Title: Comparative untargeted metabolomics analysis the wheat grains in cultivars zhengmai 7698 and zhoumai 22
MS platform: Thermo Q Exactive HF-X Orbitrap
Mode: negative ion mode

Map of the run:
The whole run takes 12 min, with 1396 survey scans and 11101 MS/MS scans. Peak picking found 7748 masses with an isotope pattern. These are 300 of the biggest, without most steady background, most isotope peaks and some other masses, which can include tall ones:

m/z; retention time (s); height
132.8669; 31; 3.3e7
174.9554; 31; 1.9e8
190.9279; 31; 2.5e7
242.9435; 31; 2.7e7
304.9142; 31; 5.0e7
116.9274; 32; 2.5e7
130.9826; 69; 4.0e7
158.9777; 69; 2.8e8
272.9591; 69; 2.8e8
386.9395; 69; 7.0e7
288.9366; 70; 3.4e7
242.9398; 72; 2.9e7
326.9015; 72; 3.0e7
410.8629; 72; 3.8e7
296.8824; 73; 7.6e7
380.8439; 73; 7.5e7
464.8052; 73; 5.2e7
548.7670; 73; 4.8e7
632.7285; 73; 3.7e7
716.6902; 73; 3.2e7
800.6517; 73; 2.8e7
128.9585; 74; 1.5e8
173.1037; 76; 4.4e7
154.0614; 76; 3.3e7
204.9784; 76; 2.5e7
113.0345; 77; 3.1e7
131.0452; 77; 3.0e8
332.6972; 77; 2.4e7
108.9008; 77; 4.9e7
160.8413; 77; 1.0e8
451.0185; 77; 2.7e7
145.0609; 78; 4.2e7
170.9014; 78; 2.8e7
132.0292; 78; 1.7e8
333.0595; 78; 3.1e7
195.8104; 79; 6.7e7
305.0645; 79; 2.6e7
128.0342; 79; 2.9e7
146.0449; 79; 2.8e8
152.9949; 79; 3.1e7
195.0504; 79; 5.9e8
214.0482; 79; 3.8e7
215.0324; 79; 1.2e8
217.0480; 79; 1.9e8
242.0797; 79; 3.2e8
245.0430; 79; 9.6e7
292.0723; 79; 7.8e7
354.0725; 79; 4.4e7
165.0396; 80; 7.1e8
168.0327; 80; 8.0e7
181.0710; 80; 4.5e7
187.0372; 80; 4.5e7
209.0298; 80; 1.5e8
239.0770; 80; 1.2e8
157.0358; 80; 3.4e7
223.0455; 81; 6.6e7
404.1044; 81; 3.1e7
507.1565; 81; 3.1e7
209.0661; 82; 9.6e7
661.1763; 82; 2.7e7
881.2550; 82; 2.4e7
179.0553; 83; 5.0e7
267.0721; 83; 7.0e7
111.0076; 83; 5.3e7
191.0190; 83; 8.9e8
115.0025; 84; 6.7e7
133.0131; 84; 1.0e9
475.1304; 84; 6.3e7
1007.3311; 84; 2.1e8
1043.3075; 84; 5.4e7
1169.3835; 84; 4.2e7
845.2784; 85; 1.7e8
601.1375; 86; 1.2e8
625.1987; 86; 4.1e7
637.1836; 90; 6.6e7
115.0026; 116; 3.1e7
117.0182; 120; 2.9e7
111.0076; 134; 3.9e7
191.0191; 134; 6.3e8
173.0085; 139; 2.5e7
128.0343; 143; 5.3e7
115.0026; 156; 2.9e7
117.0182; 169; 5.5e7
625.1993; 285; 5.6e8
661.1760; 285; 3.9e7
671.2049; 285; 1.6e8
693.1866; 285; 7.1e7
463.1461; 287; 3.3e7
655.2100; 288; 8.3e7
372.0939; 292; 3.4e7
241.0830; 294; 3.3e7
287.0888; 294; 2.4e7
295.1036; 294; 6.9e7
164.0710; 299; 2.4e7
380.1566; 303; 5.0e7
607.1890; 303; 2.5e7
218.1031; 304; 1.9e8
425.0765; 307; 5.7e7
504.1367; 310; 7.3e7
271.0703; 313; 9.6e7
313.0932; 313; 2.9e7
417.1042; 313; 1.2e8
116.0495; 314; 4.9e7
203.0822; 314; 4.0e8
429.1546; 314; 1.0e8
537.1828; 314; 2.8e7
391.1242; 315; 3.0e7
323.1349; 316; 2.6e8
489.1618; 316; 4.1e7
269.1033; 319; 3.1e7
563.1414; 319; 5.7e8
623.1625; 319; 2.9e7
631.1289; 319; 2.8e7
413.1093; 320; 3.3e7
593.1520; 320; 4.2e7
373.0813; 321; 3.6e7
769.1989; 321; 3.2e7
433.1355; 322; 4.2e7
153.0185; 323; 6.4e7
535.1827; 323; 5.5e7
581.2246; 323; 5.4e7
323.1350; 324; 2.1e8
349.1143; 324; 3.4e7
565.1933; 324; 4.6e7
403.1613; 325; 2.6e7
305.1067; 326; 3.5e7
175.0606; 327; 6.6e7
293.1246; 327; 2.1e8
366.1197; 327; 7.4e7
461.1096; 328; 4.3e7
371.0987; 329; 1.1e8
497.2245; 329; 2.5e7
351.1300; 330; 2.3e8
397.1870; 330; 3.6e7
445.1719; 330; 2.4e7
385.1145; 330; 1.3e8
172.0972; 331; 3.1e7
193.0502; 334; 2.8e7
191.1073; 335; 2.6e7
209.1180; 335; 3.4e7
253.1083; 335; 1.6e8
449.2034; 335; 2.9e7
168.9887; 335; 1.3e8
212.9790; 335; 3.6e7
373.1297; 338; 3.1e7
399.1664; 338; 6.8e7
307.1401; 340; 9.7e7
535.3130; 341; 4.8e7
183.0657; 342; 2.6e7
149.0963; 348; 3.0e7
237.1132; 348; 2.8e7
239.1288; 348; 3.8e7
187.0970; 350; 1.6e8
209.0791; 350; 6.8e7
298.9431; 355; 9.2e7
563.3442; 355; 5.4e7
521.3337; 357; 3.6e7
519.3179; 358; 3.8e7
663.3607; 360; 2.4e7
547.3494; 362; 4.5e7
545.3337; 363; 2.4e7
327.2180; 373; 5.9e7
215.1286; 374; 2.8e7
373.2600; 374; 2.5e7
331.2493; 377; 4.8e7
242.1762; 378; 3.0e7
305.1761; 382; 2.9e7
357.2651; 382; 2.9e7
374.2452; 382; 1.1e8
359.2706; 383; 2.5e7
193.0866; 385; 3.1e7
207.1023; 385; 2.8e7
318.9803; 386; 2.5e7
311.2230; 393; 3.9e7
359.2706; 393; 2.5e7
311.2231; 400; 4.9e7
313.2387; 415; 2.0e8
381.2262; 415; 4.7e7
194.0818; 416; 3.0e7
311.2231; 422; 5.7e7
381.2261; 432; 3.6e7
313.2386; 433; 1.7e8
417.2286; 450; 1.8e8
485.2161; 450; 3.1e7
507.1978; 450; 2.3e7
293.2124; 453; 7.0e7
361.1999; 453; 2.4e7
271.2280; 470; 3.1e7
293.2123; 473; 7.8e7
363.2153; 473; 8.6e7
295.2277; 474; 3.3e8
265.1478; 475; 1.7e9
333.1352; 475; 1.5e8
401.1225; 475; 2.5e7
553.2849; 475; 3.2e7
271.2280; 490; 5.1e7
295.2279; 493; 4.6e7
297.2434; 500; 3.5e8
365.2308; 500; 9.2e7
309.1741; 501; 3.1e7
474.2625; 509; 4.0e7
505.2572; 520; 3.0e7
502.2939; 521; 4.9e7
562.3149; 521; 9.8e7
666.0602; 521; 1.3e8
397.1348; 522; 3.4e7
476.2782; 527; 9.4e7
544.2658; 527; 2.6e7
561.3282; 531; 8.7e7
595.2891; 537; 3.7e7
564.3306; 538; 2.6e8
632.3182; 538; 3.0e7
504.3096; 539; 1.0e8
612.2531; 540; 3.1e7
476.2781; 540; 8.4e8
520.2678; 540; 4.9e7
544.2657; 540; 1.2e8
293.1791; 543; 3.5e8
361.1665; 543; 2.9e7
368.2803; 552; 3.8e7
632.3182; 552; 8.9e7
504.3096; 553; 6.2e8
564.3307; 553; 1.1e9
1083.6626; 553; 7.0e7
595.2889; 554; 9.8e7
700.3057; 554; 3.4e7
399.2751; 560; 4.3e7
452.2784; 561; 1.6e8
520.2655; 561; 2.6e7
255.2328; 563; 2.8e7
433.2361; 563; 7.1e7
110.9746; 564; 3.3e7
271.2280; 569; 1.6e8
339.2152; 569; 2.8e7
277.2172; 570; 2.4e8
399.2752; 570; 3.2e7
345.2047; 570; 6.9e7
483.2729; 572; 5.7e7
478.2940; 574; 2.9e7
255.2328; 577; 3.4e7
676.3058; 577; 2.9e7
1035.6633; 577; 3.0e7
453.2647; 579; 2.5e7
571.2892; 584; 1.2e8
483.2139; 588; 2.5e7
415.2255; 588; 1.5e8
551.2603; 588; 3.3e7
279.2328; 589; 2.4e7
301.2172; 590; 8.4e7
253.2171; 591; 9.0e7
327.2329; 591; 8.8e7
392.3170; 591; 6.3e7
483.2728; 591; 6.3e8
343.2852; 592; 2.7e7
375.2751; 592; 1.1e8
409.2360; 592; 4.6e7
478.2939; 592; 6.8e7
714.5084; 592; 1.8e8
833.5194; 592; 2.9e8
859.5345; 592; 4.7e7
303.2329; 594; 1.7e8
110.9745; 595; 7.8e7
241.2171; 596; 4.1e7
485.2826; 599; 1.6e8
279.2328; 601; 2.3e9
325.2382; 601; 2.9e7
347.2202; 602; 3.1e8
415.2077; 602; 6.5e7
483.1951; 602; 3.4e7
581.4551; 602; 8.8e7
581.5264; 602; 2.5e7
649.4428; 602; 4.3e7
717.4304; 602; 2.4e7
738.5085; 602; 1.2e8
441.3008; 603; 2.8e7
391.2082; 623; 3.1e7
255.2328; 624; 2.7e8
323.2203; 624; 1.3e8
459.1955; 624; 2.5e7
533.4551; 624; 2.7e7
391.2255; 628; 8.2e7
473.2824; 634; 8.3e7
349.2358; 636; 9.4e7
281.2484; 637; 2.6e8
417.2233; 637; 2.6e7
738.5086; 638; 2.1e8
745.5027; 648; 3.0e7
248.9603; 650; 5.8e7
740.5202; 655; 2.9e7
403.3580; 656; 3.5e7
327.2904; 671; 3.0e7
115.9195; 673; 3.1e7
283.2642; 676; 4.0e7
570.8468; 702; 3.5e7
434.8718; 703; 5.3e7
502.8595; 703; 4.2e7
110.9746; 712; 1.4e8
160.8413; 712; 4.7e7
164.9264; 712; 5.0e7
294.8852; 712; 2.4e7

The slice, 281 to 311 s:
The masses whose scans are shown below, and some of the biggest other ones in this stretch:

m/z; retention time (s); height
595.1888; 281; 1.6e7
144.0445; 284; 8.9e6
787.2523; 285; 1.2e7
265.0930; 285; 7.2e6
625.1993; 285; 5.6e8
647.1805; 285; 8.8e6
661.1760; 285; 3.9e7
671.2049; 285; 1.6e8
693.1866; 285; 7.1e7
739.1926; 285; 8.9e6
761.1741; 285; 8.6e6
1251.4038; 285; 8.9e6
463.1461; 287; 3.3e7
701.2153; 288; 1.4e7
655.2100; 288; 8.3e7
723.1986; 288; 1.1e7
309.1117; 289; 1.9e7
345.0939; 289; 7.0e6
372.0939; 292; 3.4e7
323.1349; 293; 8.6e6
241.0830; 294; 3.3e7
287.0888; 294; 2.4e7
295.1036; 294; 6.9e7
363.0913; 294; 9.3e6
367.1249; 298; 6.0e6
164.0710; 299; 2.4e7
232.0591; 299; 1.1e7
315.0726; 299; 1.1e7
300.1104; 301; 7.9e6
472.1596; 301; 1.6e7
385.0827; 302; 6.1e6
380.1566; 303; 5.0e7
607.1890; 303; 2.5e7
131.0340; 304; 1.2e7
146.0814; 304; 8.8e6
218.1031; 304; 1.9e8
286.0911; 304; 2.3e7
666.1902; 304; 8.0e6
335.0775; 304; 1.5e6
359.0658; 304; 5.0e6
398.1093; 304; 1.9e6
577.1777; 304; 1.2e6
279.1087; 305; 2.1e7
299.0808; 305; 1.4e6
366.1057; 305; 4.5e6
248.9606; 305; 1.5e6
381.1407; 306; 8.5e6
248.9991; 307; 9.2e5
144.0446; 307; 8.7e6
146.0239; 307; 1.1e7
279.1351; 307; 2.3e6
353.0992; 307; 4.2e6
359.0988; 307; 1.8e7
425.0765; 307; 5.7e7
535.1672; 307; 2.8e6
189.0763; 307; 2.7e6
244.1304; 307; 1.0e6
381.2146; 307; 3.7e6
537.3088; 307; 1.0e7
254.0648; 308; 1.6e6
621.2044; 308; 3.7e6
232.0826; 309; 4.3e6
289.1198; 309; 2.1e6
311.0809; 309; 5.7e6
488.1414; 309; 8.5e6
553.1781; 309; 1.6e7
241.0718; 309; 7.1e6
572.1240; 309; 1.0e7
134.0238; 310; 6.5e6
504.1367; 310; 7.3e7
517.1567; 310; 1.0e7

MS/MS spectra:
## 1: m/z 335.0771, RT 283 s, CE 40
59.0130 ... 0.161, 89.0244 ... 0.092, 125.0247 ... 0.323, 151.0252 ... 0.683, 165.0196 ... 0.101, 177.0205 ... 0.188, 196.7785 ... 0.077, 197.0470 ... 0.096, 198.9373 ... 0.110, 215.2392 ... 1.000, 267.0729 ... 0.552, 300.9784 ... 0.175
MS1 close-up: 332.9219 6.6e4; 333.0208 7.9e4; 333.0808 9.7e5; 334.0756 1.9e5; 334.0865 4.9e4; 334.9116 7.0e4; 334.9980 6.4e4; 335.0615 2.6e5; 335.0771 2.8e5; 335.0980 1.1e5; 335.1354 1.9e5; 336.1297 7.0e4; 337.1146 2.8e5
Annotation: Formula: undetermined. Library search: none. The spectrum may be mixed.

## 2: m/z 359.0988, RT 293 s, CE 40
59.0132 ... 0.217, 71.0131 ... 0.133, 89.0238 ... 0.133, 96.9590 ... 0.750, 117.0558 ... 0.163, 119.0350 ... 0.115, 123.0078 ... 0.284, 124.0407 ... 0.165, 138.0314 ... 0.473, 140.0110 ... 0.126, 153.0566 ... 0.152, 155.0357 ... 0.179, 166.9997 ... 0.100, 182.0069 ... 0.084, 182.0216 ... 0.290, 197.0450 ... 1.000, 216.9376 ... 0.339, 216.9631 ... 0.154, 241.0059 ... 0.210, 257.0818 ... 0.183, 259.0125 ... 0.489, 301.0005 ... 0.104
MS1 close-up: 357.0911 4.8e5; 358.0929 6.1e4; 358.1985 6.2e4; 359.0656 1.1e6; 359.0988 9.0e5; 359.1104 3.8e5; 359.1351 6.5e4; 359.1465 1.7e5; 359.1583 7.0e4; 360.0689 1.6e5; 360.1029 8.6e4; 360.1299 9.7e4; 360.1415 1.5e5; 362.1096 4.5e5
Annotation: The ion is C15H19O10-. (p = 1.00).
Annotated peaks: 59.0132 C2H3O2-; 71.0131 C3H3O2-; 89.0238 C3H5O3-; 117.0558 C5H9O3-; 119.0350 C4H7O4-; 138.0314 C7H6O3-•; 140.0110 C6H4O4-•; 182.0216 C8H6O5-•; 197.0450 C9H9O5-

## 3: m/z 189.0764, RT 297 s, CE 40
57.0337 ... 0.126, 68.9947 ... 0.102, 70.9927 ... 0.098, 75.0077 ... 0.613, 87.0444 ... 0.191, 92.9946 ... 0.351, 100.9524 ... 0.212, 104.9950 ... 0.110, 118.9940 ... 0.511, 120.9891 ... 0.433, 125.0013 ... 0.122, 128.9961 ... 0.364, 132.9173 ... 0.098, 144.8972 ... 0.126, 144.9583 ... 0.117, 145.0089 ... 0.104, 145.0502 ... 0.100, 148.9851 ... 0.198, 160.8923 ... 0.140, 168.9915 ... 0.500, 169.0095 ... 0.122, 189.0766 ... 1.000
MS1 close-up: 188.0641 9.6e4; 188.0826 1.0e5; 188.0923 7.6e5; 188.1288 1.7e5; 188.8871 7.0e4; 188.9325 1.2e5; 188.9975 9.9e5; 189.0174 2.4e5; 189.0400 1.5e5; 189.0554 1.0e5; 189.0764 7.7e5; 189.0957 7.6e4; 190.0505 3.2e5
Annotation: Formula: undetermined. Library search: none. The spectrum may be mixed.

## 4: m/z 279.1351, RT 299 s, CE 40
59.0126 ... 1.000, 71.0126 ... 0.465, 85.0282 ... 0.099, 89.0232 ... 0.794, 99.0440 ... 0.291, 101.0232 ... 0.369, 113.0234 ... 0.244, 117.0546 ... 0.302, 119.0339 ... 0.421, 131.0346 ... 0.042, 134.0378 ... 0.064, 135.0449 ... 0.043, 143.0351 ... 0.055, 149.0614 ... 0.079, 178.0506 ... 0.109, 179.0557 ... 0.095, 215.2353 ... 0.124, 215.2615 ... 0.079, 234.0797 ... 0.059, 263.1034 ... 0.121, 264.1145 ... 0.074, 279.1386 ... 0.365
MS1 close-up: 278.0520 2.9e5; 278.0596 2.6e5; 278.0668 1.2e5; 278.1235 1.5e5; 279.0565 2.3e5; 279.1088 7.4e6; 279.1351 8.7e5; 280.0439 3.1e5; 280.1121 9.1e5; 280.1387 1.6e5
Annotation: Formula: undetermined. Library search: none. The spectrum may be mixed.

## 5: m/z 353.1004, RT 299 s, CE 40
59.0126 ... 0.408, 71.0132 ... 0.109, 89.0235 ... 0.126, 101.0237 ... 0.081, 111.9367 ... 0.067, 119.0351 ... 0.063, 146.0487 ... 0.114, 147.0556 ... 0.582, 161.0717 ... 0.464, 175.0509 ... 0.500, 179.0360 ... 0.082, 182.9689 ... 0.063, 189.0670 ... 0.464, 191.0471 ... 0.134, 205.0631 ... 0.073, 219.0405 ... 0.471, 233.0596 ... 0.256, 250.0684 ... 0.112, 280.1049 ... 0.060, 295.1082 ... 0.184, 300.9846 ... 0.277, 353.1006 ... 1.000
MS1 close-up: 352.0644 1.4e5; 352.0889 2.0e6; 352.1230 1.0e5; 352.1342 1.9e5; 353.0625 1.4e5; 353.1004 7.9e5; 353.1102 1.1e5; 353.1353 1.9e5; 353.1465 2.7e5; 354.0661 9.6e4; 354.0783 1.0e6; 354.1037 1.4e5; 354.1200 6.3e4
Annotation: Mass differences fit C6H10O5 to 191.0471. Formula: undetermined. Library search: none.

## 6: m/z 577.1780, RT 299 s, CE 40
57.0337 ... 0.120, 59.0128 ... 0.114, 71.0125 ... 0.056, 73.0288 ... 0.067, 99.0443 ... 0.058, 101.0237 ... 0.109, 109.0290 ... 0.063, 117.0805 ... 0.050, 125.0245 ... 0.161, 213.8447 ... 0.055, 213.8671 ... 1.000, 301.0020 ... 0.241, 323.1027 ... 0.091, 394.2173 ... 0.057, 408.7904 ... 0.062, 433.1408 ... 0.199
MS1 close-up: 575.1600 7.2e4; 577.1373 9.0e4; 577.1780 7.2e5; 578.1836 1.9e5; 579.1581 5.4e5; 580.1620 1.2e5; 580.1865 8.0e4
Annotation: Best ion formula, uncertain: C24H33O16-. Some main peaks are unassigned, so the spectrum may be mixed.

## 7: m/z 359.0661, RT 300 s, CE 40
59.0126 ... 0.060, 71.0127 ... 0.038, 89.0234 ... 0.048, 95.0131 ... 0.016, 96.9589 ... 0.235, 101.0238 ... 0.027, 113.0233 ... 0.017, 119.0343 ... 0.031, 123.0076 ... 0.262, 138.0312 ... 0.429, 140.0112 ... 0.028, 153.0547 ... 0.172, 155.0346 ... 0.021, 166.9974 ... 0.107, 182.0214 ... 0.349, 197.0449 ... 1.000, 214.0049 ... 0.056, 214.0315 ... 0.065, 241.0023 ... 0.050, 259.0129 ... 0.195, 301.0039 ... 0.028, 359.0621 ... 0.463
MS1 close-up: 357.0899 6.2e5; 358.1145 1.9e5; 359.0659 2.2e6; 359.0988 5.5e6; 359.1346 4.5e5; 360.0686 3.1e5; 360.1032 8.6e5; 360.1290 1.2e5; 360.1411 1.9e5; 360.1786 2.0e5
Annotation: Formula candidates: C12H15N4O7S-, score 0.17. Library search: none. The spectrum may be mixed.

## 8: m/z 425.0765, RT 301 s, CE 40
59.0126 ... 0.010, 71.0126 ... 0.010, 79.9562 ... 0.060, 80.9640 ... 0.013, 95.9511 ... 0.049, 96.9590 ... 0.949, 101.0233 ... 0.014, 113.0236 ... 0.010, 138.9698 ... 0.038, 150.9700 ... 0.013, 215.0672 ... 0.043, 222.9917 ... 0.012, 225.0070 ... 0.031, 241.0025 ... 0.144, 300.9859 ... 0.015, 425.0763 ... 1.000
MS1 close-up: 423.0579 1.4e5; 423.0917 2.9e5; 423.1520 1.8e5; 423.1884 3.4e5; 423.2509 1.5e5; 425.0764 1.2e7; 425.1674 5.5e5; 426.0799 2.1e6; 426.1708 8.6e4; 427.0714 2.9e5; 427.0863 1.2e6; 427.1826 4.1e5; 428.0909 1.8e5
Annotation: Formula candidates: C16H17N4O8S-, score 0.12. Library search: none.

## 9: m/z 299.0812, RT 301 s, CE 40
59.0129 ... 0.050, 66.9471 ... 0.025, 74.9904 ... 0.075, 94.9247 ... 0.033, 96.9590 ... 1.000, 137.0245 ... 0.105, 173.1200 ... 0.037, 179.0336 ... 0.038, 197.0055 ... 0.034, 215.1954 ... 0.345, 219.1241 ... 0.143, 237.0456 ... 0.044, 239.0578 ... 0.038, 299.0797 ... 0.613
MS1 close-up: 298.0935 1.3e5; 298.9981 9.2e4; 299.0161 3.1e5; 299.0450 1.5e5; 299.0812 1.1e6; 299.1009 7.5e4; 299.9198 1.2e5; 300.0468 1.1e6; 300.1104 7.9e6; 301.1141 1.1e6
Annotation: Best ion formula, uncertain: C10H19O8S-. (p = 0.62).
Annotated peaks: 59.0129 C2H3O2-; 74.9904 C2H3OS-; 96.9590 HO4S-; 137.0245 C7H5O3-; 299.0797 C10H19O8S- precursor

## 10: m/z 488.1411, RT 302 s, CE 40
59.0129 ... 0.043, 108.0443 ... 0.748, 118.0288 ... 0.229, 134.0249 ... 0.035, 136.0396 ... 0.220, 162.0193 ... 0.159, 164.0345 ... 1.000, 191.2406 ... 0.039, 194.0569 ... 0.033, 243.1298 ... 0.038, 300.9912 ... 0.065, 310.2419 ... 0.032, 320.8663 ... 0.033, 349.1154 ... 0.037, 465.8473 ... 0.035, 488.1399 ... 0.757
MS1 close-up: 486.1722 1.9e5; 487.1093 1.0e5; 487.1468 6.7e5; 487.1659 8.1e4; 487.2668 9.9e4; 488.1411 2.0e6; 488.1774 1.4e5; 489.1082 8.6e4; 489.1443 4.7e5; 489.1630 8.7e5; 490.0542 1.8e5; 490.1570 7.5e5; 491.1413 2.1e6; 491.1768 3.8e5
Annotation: Likely formula C20H27NO13 ([M-H]-, ion C20H26NO13-). (p = 0.99).
Annotated peaks: 59.0129 C2H3O2-; 108.0443 C6H6NO-; 118.0288 C7H4NO-; 136.0396 C7H6NO2-; 164.0345 C8H6NO3-; 488.1399 C20H26NO13- precursor
Candidates for C20H27NO13 [M-H]-, with the chance of each: O=C1Nc2ccccc2OC1OC1OC(CO)C(O)C(OC2OC(CO)C(O)C(O)C2O)C1O (in silico) (0.07); O=C1Nc2ccccc2OC1OC1OC(CO)C(OC2OC(CO)C(O)C(O)C2O)C(O)C1O (in silico) (0.06); O=C1Nc2ccccc2OC1OC1OC(COC2OC(CO)C(O)C(O)C2O)C(O)C(O)C1O (in silico) (0.03); something else (0.84)

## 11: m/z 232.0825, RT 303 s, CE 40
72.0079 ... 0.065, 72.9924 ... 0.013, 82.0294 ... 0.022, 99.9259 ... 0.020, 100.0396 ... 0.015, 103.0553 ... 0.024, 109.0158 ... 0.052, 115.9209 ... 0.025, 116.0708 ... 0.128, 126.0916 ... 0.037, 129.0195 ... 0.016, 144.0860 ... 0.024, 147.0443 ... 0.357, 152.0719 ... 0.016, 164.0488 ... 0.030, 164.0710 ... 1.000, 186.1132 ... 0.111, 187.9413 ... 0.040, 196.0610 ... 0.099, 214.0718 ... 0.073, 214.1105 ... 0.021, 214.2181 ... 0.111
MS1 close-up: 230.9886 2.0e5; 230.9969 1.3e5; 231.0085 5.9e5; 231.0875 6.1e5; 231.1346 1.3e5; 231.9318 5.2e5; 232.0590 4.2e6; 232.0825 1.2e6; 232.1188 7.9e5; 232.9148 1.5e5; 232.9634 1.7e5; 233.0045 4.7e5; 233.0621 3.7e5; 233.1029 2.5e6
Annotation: The ion is C9H14NO6-. The spectrum may be mixed.

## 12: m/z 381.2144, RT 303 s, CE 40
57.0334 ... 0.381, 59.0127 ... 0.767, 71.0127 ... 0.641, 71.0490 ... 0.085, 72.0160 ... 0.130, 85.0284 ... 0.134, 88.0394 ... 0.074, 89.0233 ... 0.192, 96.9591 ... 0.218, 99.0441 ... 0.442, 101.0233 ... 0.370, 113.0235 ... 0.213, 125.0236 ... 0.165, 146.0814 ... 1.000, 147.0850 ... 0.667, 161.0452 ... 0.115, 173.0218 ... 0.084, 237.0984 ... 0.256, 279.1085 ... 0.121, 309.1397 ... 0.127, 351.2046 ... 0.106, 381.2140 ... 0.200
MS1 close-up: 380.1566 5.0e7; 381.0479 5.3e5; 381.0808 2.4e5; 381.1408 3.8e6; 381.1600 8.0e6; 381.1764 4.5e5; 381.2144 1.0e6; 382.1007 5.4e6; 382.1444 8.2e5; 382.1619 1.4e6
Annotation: Formula: undetermined. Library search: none. The spectrum may be mixed.

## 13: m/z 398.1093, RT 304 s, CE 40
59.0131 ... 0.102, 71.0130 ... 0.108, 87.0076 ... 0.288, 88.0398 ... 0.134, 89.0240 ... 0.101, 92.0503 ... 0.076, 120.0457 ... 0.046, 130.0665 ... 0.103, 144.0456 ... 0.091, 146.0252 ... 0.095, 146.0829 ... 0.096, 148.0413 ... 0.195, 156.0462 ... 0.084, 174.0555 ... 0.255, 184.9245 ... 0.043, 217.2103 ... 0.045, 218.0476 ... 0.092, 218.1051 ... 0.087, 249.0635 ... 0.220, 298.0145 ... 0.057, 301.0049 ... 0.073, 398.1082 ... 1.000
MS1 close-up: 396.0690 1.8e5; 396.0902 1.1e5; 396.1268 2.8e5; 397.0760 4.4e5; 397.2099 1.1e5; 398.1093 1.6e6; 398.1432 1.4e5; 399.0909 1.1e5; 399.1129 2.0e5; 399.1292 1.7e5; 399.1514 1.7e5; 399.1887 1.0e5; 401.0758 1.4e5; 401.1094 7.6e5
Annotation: The ion is C17H20NO10-. (p = 0.97).
Annotated peaks: 59.0131 C2H3O2-; 71.0130 C3H3O2-; 87.0076 C3H3O3-; 88.0398 C3H6NO2-; 89.0240 C3H5O3-; 92.0503 C6H6N-; 174.0555 C10H8NO2-; 249.0635 C12H11NO5-•; 301.0049 C10H7NO10-•; 398.1082 C17H20NO10- precursor

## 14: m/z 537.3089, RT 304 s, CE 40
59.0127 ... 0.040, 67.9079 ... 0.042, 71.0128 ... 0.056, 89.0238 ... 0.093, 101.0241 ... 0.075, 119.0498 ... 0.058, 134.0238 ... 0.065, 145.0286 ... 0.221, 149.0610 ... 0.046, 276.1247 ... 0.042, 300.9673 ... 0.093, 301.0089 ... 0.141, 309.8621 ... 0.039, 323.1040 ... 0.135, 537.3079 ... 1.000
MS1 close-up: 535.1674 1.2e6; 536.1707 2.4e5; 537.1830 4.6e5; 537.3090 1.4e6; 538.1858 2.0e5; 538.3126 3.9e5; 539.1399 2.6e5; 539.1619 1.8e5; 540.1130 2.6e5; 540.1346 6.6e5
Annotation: Formula: undetermined. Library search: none.

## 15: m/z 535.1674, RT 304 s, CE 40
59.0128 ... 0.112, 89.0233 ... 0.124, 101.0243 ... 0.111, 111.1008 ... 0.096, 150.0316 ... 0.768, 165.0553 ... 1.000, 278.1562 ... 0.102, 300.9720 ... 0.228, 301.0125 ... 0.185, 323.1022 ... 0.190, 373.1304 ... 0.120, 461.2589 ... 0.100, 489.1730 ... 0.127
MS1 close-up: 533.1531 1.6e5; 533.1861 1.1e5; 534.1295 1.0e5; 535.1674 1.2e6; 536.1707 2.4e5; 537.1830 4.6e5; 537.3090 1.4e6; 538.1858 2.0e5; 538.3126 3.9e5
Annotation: Best ion formula, uncertain: C22H31O15-. This scan alone may not settle the call. (p = 0.90).
Annotated peaks: 59.0128 C2H3O2-; 89.0233 C3H5O3-; 101.0243 C4H5O3-; 150.0316 C8H6O3-•; 165.0553 C9H9O3-

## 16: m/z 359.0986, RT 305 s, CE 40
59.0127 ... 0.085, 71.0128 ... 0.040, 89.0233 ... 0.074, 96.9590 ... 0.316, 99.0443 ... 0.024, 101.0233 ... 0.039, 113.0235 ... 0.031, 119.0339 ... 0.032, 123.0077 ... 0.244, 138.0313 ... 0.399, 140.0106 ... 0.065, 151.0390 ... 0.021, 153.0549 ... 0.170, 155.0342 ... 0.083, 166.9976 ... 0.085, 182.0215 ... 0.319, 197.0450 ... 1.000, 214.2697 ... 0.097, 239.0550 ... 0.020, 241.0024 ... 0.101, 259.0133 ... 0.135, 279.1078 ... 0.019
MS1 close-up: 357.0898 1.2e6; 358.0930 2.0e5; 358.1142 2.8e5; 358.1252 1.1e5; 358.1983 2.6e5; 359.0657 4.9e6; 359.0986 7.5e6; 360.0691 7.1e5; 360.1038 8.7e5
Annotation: Formula C15H20O10, ion [M-H]-. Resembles Glucosyringic acid (COc1cc(C(=O)O)cc(OC)c1OC1OC(CO)C(O)C(O)C1O) but not peak for peak; possibly an isomer.
Annotated peaks: 138.0313 C7H6O3-•; 153.0549 C8H9O3-; 182.0215 C8H6O5-•; 197.0450 C9H9O5-; 239.0550 C11H11O6-

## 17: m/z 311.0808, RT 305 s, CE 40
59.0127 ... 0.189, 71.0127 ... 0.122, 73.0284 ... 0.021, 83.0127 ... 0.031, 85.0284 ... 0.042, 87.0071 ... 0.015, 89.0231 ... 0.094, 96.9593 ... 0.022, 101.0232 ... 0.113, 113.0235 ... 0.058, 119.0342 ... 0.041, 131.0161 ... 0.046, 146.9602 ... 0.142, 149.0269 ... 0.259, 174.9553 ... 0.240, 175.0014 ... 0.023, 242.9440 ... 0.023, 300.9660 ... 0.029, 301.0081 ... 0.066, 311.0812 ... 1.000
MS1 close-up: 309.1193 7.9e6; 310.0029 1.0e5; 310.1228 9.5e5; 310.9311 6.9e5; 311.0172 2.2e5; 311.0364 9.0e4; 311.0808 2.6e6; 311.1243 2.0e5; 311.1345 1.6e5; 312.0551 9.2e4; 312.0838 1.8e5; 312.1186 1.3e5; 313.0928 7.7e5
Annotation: Mass differences fit C6H10O5 to 149.0269, C6H12O6 to 131.0161. Formula: undetermined. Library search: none.

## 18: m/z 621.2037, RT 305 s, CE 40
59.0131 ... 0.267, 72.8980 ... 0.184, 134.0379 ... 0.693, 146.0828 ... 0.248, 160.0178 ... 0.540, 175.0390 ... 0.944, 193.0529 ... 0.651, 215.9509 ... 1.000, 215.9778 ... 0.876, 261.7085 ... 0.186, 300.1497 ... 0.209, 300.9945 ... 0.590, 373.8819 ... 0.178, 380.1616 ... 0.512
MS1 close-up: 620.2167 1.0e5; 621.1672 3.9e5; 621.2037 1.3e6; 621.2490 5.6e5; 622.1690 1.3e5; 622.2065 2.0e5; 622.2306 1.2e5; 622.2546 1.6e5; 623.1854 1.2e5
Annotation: The ion is C26H37O17-. This scan alone may not settle the call.

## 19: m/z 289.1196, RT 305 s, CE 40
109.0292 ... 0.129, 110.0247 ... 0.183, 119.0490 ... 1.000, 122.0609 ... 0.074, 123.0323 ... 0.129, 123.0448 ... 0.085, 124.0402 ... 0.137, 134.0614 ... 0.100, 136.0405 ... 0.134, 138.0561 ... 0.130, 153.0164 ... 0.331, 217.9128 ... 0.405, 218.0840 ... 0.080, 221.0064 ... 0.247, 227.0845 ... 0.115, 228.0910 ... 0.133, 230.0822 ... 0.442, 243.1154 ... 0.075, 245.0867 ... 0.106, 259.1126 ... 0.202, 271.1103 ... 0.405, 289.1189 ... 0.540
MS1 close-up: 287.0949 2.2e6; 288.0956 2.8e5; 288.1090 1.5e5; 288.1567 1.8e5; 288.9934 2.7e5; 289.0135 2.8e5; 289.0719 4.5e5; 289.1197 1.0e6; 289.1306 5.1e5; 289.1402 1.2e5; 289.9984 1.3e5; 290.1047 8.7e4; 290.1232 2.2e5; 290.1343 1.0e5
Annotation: Best ion formula, uncertain: C15H17N2O4-. This ion alone may not settle the call. The spectrum may be mixed.

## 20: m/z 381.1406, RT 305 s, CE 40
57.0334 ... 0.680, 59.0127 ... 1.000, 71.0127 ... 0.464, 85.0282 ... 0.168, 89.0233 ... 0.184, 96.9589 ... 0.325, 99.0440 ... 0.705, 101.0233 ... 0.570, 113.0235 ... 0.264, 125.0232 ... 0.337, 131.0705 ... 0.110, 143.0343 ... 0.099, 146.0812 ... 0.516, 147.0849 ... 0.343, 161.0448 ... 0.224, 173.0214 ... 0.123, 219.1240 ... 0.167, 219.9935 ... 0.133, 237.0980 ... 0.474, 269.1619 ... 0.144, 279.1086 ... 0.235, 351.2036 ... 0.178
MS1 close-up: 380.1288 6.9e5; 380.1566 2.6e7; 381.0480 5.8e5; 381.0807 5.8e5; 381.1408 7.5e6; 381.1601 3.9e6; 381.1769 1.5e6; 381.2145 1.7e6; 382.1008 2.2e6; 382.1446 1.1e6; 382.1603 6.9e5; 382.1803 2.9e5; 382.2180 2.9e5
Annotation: The ion is C15H25O11-. (p = 0.98).
Annotated peaks: 57.0334 C3H5O-; 59.0127 C2H3O2-; 71.0127 C3H3O2-; 85.0282 C4H5O2-; 89.0233 C3H5O3-; 99.0440 C5H7O2-; 101.0233 C4H5O3-; 113.0235 C5H5O3-; 125.0232 C6H5O3-; 131.0705 C6H11O3-; 143.0343 C6H7O4-; 161.0448 C6H9O5-

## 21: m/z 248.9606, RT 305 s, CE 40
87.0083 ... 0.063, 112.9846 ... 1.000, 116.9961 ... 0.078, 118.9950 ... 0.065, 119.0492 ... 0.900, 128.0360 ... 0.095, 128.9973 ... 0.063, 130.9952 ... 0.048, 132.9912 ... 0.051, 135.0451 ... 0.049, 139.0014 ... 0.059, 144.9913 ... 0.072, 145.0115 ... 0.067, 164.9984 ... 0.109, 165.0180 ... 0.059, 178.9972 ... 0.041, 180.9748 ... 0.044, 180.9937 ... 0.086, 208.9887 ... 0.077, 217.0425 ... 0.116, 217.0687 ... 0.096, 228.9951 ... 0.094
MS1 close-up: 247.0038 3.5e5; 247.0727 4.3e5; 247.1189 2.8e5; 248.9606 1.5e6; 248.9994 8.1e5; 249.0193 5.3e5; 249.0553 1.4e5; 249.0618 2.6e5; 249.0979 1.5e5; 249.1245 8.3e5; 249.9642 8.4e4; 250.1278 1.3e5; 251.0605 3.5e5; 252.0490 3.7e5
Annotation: Reads as salt cluster ion (C4H4O8Na3-). (p = 0.96) The spectrum may be mixed.

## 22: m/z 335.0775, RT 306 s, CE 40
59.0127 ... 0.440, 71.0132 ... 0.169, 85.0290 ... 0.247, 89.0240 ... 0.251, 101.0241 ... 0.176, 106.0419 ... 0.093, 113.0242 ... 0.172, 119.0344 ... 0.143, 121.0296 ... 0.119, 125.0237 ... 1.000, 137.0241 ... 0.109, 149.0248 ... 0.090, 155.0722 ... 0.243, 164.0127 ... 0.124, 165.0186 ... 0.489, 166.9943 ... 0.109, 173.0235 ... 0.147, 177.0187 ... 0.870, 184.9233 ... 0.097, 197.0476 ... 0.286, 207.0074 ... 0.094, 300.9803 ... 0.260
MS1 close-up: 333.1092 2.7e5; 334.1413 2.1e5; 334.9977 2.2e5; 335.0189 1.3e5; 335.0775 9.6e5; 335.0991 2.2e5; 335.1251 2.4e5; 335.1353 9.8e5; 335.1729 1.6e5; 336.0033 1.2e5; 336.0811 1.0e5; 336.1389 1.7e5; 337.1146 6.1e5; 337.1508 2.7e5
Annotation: Best ion formula, uncertain: C16H15O8-. (p = 0.67) The spectrum may be mixed.
Annotated peaks: 59.0127 C2H3O2-; 71.0132 C3H3O2-; 85.0290 C4H5O2-; 89.0240 C3H5O3-; 101.0241 C4H5O3-; 113.0242 C5H5O3-; 119.0344 C4H7O4-; 121.0296 C7H5O2-; 125.0237 C6H5O3-; 137.0241 C7H5O3-; 165.0186 C8H5O4-; 177.0187 C9H5O4-

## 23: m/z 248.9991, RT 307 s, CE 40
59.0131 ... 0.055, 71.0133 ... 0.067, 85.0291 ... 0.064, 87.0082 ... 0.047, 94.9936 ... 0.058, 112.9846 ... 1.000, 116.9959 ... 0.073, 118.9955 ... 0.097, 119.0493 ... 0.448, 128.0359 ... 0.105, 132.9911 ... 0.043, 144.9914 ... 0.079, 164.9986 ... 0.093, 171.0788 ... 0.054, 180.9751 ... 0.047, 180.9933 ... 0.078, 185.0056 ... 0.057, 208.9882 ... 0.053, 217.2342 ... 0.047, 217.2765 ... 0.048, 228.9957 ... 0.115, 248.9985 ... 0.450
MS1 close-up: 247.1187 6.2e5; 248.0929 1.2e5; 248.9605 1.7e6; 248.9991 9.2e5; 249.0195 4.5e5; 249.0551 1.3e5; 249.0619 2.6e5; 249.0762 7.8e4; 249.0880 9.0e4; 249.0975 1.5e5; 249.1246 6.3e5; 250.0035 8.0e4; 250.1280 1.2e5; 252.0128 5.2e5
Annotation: Formula: undetermined. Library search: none. The spectrum may be mixed.

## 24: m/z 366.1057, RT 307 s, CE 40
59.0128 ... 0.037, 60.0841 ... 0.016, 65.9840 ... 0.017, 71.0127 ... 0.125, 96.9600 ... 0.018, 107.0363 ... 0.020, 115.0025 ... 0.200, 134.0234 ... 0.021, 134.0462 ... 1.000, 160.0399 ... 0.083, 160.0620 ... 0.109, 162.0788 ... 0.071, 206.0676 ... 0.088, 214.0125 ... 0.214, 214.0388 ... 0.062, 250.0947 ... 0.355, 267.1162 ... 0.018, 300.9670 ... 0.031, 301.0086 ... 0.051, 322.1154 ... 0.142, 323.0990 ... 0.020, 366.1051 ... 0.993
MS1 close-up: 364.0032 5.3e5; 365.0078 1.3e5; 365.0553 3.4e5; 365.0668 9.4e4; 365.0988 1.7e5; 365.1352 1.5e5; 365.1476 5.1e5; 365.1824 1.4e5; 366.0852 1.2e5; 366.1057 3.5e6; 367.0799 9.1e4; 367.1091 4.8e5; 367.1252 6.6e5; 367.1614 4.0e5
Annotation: Likely formula C14H17N5O7 ([M-H]-, ion C14H16N5O7-). (p = 0.97). Likely class: Purine nucleosides.
Annotated peaks: 71.0127 C3H3O2-; 115.0025 C4H3O4-; 134.0462 C5H4N5-; 160.0399 C9H6NO2-; 160.0620 C7H6N5-; 206.0676 C8H8N5O2-; 250.0947 C12H14N2O4-•; 366.1051 C14H16N5O7- precursor
Candidates for C14H17N5O7 [M-H]-, with the chance of each: O=C(O)CC(Nc1ncnc2c1ncn2C1CC(O)C(CO)O1)C(=O)O (in silico) (0.22); something else (0.78)

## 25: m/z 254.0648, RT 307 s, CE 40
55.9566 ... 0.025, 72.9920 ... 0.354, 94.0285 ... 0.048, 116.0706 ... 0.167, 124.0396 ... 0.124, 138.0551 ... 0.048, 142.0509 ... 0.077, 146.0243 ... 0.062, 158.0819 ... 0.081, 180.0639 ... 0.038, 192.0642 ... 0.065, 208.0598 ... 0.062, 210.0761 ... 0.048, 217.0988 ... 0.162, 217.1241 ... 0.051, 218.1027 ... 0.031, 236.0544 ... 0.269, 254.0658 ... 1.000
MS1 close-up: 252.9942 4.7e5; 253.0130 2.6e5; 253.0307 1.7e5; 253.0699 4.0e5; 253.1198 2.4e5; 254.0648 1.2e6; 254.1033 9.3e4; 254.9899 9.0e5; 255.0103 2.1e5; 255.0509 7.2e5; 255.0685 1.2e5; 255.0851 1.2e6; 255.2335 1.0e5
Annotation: Mass differences fit C2H2O3 to 180.0639. Formula: undetermined. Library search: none.

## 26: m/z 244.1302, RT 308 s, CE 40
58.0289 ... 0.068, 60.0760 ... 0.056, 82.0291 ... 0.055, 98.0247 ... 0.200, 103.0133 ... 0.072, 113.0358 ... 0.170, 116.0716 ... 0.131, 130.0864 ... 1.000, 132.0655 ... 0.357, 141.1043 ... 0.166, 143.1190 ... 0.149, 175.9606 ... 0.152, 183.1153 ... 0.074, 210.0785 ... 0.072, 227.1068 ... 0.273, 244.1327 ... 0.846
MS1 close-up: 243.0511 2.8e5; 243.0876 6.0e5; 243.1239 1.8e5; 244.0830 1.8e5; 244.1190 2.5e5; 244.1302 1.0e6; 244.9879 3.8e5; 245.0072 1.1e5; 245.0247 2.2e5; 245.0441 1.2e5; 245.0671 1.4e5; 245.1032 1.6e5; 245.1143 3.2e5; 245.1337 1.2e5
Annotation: Formula candidates: C10H18N3O4-, score 0.95. The first would be C10H19N3O4 as [M-H]-. Assuming C10H18N3O4-: assigned ions: 143.1190 C7H15N2O-, 132.0655 C5H10NO3-, 130.0864 C6H12NO2-, 116.0716 C5H10NO2-, 113.0358 C4H5N2O2-, 103.0133 C2H3N2O3-, 98.0247 C4H4NO2-, 82.0291 C4H4NO-, 58.0289 C2H4NO-. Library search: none.

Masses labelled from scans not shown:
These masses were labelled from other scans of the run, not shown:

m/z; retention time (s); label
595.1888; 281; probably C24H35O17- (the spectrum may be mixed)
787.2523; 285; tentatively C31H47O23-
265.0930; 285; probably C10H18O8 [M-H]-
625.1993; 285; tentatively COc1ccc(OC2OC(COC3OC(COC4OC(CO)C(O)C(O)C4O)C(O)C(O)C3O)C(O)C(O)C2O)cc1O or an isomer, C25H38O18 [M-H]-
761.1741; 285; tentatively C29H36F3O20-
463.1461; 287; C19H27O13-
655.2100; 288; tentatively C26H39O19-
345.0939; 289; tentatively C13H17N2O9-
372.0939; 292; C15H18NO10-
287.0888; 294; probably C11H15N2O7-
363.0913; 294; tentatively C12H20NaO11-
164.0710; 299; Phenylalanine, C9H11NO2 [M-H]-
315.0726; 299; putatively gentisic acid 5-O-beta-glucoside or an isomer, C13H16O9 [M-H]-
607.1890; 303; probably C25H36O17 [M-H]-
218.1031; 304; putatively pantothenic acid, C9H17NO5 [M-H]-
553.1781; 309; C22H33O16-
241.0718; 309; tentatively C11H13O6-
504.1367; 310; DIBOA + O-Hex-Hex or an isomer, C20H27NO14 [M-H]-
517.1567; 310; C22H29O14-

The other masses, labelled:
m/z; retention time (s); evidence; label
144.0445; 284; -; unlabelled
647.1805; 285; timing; probably [M+Na-2H]- of the molecule that gives 625.1993 (C25H38O18)
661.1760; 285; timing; probably [M+Cl]- of the molecule that gives 625.1993 (C25H38O18)
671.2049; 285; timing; probably [M+HCOO]- of the molecule that gives 625.1993 (C25H38O18)
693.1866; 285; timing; probably [M-H+HCOONa]- of the molecule that gives 625.1993 (C25H38O18)
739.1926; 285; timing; probably [M+CF3COO]- of the molecule that gives 625.1993 (C25H38O18)
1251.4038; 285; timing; probably [2M-H]- of the molecule that gives 625.1993 (C25H38O18)
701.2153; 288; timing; probably [M+HCOO]- of the molecule that gives 655.2100 (tentatively C26H40O19)
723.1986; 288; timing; probably [M-H+HCOONa]- of the molecule that gives 655.2100 (tentatively C26H40O19)
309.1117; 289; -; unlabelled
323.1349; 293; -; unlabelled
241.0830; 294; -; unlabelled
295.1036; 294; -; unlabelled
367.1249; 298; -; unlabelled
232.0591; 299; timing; probably [M-H+HCOONa]- of the molecule that gives 164.0710 (Phenylalanine)
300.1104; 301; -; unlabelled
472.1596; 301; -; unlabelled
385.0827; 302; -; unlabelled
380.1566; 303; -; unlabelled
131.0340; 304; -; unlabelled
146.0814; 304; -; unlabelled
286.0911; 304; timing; probably [M-H+HCOONa]- of the molecule that gives 218.1031 (putatively pantothenic acid)
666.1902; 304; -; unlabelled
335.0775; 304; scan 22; tentatively C16H15O8- (the spectrum may be mixed)
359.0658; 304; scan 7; unlabelled
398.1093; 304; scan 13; C17H20NO10-
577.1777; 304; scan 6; tentatively C24H33O16- (the spectrum may be mixed)
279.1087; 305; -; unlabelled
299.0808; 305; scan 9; tentatively C10H19O8S-
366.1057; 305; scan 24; probably C14H17N5O7 [M-H]-
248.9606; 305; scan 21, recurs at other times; probably a salt cluster ion (perhaps background, or a peak's tail)
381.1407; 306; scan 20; C15H25O11-
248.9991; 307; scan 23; unlabelled
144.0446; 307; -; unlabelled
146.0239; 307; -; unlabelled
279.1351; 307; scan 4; unlabelled
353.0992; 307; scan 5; unlabelled
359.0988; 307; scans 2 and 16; tentatively Glucosyringic acid or an isomer, C15H20O10 [M-H]-
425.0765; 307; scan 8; unlabelled
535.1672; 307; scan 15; tentatively C22H31O15-
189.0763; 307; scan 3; unlabelled
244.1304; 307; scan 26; unlabelled
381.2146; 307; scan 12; unlabelled
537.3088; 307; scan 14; unlabelled
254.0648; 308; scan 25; unlabelled
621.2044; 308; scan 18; probably C26H37O17-
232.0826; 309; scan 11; probably C9H14NO6- (the spectrum may be mixed)
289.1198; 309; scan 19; tentatively C15H17N2O4- (the spectrum may be mixed)
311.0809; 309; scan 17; unlabelled
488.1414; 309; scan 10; probably C20H27NO13 [M-H]-
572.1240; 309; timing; probably [M-H+HCOONa]- of the molecule that gives 504.1367 (DIBOA + O-Hex-Hex or an isomer)
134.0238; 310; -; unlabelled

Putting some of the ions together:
- At 285 s, 7 masses probably come from one molecule, tentatively COc1ccc(OC2OC(COC3OC(COC4OC(CO)C(O)C(O)C4O)C(O)C(O)C3O)C(O)C(O)C2O)cc1O or an isomer (C25H38O18): 625.1993 [M-H]-, 671.2049 [M+HCOO]-, 661.1760 [M+Cl]-, 647.1805 [M+Na-2H]-, 693.1866 [M-H+HCOONa]-, 739.1926 [M+CF3COO]- and 1251.4038 [2M-H]-.
- At 288 s, 3 masses probably come from one molecule, C26H40O19: 655.2100 [M-H]-, 701.2153 [M+HCOO]- and 723.1986 [M-H+HCOONa]-.
- At 299 s, 2 masses probably come from one molecule, Phenylalanine (C9H11NO2): 164.0710 [M-H]- and 232.0591 [M-H+HCOONa]-.
- At 304 s, 2 masses probably come from one molecule, putatively pantothenic acid (C9H17NO5): 218.1031 [M-H]- and 286.0911 [M-H+HCOONa]-.
- At 310 s, 2 masses probably come from one molecule, DIBOA + O-Hex-Hex or an isomer (C20H27NO14): 504.1367 [M-H]- and 572.1240 [M-H+HCOONa]-.